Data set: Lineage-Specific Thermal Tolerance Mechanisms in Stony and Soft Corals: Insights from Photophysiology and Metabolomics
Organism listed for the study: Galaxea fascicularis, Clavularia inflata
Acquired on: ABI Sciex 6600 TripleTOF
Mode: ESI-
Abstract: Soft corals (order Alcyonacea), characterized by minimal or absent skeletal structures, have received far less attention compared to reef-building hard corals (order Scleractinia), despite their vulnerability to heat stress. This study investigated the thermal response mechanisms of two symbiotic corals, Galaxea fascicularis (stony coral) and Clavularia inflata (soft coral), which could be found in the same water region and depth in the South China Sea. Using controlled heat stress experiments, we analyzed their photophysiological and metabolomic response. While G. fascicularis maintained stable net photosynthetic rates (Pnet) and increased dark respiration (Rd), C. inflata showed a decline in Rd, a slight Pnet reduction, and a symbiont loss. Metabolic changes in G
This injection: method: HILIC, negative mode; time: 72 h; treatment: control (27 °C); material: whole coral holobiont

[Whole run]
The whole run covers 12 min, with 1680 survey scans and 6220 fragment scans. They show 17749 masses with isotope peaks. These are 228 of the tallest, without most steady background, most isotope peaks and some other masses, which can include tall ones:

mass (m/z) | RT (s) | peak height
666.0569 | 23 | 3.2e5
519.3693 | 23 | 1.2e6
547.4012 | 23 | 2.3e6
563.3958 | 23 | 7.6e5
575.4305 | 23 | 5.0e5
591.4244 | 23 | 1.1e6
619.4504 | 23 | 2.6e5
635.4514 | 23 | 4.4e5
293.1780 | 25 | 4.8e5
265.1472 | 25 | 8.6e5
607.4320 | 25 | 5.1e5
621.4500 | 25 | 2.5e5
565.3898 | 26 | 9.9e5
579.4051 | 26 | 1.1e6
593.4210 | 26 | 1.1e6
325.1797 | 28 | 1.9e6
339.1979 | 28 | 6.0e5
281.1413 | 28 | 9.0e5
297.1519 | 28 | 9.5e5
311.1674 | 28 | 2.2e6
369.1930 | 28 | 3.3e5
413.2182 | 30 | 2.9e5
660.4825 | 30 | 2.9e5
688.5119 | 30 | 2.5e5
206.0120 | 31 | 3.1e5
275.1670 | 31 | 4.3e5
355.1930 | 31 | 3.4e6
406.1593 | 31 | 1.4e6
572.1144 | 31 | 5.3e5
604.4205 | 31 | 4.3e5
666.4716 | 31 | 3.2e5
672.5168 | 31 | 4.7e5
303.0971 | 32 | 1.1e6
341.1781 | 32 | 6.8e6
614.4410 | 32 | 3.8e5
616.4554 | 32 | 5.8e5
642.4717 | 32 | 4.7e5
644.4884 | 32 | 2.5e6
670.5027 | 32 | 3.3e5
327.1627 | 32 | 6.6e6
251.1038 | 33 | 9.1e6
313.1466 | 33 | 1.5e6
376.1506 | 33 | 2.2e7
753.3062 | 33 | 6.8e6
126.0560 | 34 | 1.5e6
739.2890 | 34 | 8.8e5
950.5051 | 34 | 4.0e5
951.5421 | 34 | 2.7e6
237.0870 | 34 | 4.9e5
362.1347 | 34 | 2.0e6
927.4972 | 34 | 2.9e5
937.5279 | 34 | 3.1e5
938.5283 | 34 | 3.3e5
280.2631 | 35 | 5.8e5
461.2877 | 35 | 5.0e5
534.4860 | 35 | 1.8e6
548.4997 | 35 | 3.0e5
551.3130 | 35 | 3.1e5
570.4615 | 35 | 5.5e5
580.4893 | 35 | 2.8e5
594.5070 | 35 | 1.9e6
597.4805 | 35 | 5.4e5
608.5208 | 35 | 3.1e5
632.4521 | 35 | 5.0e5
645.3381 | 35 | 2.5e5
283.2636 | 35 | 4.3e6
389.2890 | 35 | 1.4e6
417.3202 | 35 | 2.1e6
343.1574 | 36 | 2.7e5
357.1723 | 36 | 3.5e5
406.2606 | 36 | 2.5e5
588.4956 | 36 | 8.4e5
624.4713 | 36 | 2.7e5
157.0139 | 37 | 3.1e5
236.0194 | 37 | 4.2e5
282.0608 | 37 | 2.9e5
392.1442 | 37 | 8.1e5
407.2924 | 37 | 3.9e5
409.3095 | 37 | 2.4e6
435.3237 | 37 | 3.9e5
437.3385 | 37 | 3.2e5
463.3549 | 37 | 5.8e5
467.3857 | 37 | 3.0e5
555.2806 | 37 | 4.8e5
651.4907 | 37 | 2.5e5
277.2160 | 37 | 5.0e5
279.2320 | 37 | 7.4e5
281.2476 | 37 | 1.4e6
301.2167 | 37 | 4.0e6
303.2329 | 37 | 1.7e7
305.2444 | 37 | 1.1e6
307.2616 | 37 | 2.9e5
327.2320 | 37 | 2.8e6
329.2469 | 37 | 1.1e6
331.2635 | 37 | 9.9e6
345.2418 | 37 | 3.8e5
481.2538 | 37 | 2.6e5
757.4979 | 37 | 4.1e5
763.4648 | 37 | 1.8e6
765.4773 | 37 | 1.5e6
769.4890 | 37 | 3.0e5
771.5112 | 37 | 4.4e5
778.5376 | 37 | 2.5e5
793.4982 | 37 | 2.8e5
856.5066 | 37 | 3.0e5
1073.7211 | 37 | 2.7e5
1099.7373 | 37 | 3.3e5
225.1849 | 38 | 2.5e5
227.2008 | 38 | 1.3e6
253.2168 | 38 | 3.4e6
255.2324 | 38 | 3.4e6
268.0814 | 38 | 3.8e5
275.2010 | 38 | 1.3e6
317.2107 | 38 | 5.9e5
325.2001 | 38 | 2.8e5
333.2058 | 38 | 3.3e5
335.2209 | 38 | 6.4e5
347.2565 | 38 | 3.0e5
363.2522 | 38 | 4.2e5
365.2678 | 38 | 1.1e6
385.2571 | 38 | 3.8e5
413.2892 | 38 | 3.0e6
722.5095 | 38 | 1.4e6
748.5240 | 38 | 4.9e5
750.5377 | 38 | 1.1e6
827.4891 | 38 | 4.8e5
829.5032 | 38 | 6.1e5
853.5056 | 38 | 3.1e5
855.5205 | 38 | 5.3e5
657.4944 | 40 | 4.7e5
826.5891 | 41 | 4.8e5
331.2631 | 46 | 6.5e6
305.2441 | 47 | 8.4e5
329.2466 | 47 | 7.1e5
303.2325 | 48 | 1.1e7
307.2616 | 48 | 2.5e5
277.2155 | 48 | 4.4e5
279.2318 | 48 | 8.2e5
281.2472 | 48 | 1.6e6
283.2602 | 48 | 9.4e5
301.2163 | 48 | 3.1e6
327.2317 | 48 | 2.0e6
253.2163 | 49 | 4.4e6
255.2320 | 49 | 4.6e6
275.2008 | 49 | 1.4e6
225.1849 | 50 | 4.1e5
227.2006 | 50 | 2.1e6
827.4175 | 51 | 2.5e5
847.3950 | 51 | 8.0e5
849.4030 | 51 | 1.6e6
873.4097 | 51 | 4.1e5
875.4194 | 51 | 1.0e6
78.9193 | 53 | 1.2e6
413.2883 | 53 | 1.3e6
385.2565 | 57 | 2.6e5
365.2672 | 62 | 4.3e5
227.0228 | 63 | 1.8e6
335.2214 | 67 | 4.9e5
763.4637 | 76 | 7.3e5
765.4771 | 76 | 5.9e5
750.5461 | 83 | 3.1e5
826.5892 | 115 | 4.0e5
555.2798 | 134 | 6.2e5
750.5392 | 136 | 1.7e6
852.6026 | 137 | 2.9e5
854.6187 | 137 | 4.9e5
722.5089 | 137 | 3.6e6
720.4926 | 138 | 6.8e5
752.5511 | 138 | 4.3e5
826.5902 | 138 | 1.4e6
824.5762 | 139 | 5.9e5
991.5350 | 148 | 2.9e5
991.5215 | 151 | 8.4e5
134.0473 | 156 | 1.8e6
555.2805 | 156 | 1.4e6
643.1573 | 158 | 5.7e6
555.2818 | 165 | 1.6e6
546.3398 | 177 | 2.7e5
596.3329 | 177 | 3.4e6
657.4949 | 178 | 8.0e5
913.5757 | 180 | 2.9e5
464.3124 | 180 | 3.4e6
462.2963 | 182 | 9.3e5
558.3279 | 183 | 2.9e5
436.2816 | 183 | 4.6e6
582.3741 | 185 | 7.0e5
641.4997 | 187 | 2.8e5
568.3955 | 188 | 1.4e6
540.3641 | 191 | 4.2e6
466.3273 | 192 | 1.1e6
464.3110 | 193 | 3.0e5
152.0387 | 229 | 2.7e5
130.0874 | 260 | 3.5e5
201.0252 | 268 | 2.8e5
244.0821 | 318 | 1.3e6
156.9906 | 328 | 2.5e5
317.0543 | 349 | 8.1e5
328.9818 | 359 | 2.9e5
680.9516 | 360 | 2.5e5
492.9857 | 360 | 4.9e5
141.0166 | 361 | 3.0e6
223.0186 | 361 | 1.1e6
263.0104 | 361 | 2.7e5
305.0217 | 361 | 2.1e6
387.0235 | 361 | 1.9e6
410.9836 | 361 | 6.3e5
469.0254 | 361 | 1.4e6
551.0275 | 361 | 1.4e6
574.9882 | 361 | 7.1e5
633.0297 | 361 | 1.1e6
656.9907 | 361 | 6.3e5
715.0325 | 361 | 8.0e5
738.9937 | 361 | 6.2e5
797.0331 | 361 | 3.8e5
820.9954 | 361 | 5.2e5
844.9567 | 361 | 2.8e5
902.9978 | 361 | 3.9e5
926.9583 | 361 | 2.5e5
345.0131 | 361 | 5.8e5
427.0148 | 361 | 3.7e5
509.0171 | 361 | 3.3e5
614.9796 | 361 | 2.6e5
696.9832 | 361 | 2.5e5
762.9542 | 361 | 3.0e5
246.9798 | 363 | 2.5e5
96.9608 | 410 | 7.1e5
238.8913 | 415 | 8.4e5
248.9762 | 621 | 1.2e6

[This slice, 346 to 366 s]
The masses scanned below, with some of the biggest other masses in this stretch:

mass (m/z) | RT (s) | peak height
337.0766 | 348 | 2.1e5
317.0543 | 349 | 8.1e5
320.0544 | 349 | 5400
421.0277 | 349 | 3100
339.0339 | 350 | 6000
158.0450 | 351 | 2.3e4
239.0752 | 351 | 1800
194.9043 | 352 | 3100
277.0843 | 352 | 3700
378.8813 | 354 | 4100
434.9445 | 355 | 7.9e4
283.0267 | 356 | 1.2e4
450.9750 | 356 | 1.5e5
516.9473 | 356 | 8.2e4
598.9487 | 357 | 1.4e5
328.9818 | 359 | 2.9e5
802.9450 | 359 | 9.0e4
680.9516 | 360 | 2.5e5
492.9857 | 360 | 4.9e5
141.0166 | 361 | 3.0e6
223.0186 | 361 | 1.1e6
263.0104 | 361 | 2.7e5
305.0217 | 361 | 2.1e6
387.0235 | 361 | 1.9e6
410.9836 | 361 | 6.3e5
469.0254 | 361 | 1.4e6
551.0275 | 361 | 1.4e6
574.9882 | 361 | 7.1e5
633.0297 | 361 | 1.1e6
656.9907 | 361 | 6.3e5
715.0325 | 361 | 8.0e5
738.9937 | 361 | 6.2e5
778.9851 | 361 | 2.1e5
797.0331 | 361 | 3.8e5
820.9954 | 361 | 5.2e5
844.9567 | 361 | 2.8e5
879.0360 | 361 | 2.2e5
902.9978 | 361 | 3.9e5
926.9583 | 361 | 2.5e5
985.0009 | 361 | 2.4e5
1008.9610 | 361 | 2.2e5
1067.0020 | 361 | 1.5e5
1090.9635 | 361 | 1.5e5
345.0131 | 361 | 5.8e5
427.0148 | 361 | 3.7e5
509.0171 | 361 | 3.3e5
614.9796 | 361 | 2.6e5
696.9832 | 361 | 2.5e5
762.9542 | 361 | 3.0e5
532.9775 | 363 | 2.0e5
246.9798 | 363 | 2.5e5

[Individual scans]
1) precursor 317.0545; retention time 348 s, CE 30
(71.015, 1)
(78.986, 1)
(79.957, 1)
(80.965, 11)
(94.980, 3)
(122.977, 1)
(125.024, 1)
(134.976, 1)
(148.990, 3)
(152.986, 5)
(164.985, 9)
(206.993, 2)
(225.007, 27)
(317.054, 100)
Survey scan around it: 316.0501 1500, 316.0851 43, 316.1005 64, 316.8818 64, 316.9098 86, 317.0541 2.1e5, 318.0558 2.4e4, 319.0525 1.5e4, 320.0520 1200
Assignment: Likely formula C9H18O10S ([M-H]-, ion C9H17O10S-). Confidence 0.99.
Chance of each structure for C9H18O10S [M-H]-:
  O=S(=O)(O)CC1OC(OCC(O)CO)C(O)C(O)C1O: 44%
  O=S(=O)(O)CC1OC(OC(CO)CO)C(O)C(O)C1O: 19%
  not listed: 37%
Peak assignments:
  m/z 80.965 HO3S-
  m/z 94.980 CH3O3S-
  m/z 125.024 C6H5O3-
  m/z 134.976 C3H3O4S-
  m/z 148.990 C4H5O4S-
  m/z 152.986 C3H5O5S-
  m/z 164.985 C4H5O5S-
  m/z 225.007 C6H9O7S- (loss of C3H8O3)
  m/z 317.054 C9H17O10S- (precursor)

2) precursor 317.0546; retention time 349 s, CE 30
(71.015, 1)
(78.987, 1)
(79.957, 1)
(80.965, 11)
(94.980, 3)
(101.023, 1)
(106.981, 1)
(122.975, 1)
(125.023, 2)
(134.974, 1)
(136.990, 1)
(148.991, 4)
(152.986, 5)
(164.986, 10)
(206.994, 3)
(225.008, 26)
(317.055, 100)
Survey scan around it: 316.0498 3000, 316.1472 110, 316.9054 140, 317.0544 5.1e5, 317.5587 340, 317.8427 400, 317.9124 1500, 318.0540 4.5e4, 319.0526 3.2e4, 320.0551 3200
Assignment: Likely formula C9H18O10S ([M-H]-, ion C9H17O10S-). Confidence 0.99.
Chance of each structure for C9H18O10S [M-H]-:
  O=S(=O)(O)CC1OC(OCC(O)CO)C(O)C(O)C1O: 44%
  O=S(=O)(O)CC1OC(OC(CO)CO)C(O)C(O)C1O: 19%
  not listed: 37%
Peak assignments:
  m/z 71.015 C3H3O2-
  m/z 80.965 HO3S-
  m/z 94.980 CH3O3S-
  m/z 125.023 C6H5O3-
  m/z 134.974 C3H3O4S-
  m/z 148.991 C4H5O4S-
  m/z 152.986 C3H5O5S-
  m/z 164.986 C4H5O5S-
  m/z 206.994 C6H7O6S-
  m/z 225.008 C6H9O7S- (loss of C3H8O3)
  m/z 317.055 C9H17O10S- (precursor)

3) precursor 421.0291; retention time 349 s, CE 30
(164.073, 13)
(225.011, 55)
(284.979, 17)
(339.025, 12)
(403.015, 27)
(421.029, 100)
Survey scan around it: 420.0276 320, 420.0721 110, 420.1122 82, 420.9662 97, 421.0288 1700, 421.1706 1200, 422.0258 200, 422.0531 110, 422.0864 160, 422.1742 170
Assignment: Ranked ion formulas (unconfirmed): C14H14ClN2O11- 0.11.

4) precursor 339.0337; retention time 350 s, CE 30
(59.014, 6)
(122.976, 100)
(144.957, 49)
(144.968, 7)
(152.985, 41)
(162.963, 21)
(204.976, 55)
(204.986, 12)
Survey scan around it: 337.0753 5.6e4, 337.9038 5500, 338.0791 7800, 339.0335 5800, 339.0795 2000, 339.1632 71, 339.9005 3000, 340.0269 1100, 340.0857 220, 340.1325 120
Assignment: Elutes with scan 1, and together they fit one molecule, C9H18O10S, as [M-H]- there and [M+Na-2H]- here. So this ion is probably C9H16NaO10S-.
Peak assignments:
  m/z 59.014 C2H3O2-
  m/z 122.976 C2H3O4S-
  m/z 144.957 C2H2NaO4S-
  m/z 152.985 C3H5O5S-

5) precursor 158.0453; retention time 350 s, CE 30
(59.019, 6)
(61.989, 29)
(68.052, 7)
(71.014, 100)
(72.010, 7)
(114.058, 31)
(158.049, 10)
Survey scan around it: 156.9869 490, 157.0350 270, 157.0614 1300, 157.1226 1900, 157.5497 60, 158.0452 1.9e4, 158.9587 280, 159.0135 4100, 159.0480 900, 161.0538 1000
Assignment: Composition C6H8NO4-; not identified further. Confidence 1.00. Class: Carboxylic acids and derivatives.
Peak assignments:
  m/z 68.052 C4H6N- (loss of C2H2O4)
  m/z 71.014 C3H3O2- (loss of C3H5NO2)
  m/z 72.010 C2H2NO2- (loss of C4H6O2)

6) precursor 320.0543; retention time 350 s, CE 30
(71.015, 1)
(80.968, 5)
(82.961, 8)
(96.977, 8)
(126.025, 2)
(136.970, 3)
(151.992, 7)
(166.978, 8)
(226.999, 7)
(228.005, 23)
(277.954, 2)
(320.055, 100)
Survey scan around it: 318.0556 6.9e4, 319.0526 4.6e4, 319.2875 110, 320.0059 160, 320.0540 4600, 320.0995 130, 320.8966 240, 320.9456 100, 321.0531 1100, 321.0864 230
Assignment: Ranked ion formulas (unconfirmed): C16H12F2NO2S- 0.09.

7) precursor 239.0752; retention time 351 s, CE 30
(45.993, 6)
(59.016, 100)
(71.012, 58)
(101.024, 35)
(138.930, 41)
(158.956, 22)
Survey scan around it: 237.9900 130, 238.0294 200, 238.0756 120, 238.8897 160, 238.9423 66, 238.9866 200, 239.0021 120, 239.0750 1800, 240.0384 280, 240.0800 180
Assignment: Best ion formula, uncertain: C8H15O8-. This ion alone may not settle the call. Much of the strong signal is not assigned to this ion.

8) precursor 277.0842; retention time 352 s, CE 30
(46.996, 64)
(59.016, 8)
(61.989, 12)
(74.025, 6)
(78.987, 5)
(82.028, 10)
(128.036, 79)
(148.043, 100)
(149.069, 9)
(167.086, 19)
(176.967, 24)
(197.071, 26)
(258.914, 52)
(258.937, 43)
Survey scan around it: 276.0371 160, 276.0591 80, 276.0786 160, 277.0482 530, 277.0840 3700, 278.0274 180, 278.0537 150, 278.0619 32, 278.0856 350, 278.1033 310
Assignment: Composition C10H17N2O5S-; not identified further. Confidence 0.99. Class: Carboxylic acids and derivatives.
Peak assignments:
  m/z 46.996 CH3S-
  m/z 74.025 C2H4NO2-
  m/z 78.987 CH3O2S-
  m/z 82.028 C4H4NO-
  m/z 128.036 C5H6NO3-
  m/z 148.043 C5H10NO2S-

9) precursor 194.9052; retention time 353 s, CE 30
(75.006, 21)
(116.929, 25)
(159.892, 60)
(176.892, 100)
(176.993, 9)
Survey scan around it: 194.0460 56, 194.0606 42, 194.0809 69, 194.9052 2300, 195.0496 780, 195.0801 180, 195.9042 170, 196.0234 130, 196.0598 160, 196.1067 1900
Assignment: Reads as inorganic or metal-containing ion. Confidence 0.80.

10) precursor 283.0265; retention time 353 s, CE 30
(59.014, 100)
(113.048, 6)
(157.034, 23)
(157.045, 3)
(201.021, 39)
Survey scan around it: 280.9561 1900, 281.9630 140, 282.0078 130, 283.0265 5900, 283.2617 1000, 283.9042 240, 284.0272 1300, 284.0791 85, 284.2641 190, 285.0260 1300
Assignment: Ranked ion formulas (unconfirmed): C12H9ClFN2O3- 0.35. Fragments with one fitting formula: 59.014 C2H3O2-.

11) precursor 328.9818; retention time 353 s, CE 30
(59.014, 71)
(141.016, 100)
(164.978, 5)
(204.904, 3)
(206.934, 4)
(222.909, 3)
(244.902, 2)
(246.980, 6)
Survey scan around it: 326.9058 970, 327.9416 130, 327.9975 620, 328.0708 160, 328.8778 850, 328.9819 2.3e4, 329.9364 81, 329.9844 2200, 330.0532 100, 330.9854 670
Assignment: Ranked ion formulas (unconfirmed): C7H10N2O9PS- 0.11. Fragments with one fitting formula: 59.014 C2H3O2-.

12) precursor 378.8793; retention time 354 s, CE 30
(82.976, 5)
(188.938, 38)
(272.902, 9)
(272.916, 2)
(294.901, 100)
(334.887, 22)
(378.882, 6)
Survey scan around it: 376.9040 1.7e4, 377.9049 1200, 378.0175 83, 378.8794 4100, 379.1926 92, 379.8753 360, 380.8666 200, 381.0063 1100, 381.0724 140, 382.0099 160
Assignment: Reads as inorganic or metal-containing ion. Confidence 0.80.

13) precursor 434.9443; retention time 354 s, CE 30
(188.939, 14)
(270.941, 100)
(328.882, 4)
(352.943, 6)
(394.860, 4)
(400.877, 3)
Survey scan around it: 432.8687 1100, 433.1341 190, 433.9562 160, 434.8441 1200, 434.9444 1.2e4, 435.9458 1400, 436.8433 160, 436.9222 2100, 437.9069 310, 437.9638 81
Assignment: Reads as inorganic or metal-containing ion. Confidence 0.80.

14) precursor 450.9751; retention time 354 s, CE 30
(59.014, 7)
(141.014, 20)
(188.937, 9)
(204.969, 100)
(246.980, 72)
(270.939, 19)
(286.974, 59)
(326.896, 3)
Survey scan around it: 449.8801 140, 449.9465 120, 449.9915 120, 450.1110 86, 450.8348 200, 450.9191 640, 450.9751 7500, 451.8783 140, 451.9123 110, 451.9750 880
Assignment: Reads as inorganic or metal-containing ion. Confidence 0.80.

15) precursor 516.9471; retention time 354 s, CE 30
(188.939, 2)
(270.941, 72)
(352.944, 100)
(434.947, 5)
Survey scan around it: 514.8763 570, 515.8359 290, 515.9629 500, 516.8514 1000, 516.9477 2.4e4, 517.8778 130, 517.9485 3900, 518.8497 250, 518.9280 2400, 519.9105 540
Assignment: Reads as inorganic or metal-containing ion. Confidence 0.80.

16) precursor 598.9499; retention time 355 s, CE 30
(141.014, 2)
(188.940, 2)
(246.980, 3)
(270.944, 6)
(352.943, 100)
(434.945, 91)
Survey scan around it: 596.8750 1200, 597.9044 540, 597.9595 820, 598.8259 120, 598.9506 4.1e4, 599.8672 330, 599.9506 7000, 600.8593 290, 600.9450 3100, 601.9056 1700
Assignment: Reads as inorganic or metal-containing ion. Confidence 0.80.

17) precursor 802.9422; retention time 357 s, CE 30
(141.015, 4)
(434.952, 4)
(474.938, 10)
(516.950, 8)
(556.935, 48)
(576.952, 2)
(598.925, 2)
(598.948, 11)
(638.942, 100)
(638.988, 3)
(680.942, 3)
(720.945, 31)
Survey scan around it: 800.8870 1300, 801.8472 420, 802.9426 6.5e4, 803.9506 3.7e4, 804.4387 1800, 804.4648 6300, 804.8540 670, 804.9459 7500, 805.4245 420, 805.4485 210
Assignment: Reads as salt cluster ion (C16H28O21PNa6K2-). Confidence 0.90.

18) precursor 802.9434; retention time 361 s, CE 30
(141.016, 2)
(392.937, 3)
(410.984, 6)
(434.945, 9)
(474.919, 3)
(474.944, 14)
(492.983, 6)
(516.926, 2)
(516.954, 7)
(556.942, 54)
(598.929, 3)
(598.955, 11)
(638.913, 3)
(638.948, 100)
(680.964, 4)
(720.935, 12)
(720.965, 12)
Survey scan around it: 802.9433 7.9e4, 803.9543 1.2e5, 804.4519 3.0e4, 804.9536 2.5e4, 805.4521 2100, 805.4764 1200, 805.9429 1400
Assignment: Reads as salt cluster ion (C16H28O21PNa6K2-). Confidence 0.90.

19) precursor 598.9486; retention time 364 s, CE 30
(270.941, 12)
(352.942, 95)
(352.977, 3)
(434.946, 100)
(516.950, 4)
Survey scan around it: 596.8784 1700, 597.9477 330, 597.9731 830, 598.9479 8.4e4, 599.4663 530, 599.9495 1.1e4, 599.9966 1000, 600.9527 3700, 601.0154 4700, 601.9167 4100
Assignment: Reads as inorganic or metal-containing ion. Confidence 0.80.

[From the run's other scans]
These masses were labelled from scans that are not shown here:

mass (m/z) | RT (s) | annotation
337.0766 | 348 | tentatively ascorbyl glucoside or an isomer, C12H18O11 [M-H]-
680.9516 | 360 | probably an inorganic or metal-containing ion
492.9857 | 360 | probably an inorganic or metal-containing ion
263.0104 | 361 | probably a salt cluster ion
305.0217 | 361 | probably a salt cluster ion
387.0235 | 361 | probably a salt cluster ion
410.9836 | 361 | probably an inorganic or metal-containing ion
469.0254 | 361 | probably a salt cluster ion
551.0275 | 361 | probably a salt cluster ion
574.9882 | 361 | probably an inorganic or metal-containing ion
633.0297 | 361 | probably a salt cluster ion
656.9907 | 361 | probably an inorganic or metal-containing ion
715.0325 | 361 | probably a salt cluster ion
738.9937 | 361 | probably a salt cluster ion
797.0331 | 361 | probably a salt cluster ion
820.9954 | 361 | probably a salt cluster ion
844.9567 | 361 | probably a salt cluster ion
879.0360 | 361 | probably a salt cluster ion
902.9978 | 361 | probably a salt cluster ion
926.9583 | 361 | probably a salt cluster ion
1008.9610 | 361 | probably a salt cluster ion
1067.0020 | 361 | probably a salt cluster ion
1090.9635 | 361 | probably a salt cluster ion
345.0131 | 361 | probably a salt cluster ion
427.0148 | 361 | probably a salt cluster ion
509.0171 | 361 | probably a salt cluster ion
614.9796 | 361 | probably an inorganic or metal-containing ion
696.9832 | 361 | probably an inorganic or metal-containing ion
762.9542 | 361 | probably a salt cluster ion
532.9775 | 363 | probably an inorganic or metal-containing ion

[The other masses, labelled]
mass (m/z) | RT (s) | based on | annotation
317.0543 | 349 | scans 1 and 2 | probably C9H18O10S [M-H]-
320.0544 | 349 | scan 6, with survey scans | probably an isotope peak of 317.0543
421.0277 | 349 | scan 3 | unlabelled
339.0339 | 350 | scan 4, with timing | probably [M+Na-2H]- of the molecule that gives 317.0543 (C9H18O10S)
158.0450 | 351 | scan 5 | C6H8NO4-
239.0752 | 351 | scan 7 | tentatively C8H15O8- (the spectrum may be mixed)
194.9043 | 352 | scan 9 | probably an inorganic or metal-containing ion
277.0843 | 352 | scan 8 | C10H17N2O5S-
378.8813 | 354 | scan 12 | probably an inorganic or metal-containing ion
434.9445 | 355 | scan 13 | probably an inorganic or metal-containing ion
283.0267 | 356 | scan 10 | unlabelled
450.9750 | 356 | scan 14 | probably an inorganic or metal-containing ion
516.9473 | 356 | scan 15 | probably an inorganic or metal-containing ion
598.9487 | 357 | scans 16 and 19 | probably an inorganic or metal-containing ion
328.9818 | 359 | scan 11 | unlabelled
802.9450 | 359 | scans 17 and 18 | probably a salt cluster ion
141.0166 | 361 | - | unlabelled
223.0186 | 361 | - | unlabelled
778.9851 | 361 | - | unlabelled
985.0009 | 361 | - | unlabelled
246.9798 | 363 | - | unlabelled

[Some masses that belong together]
- At 349 s, 2 masses probably come from one molecule, C9H18O10S: 317.0543 [M-H]- and 339.0339 [M+Na-2H]-.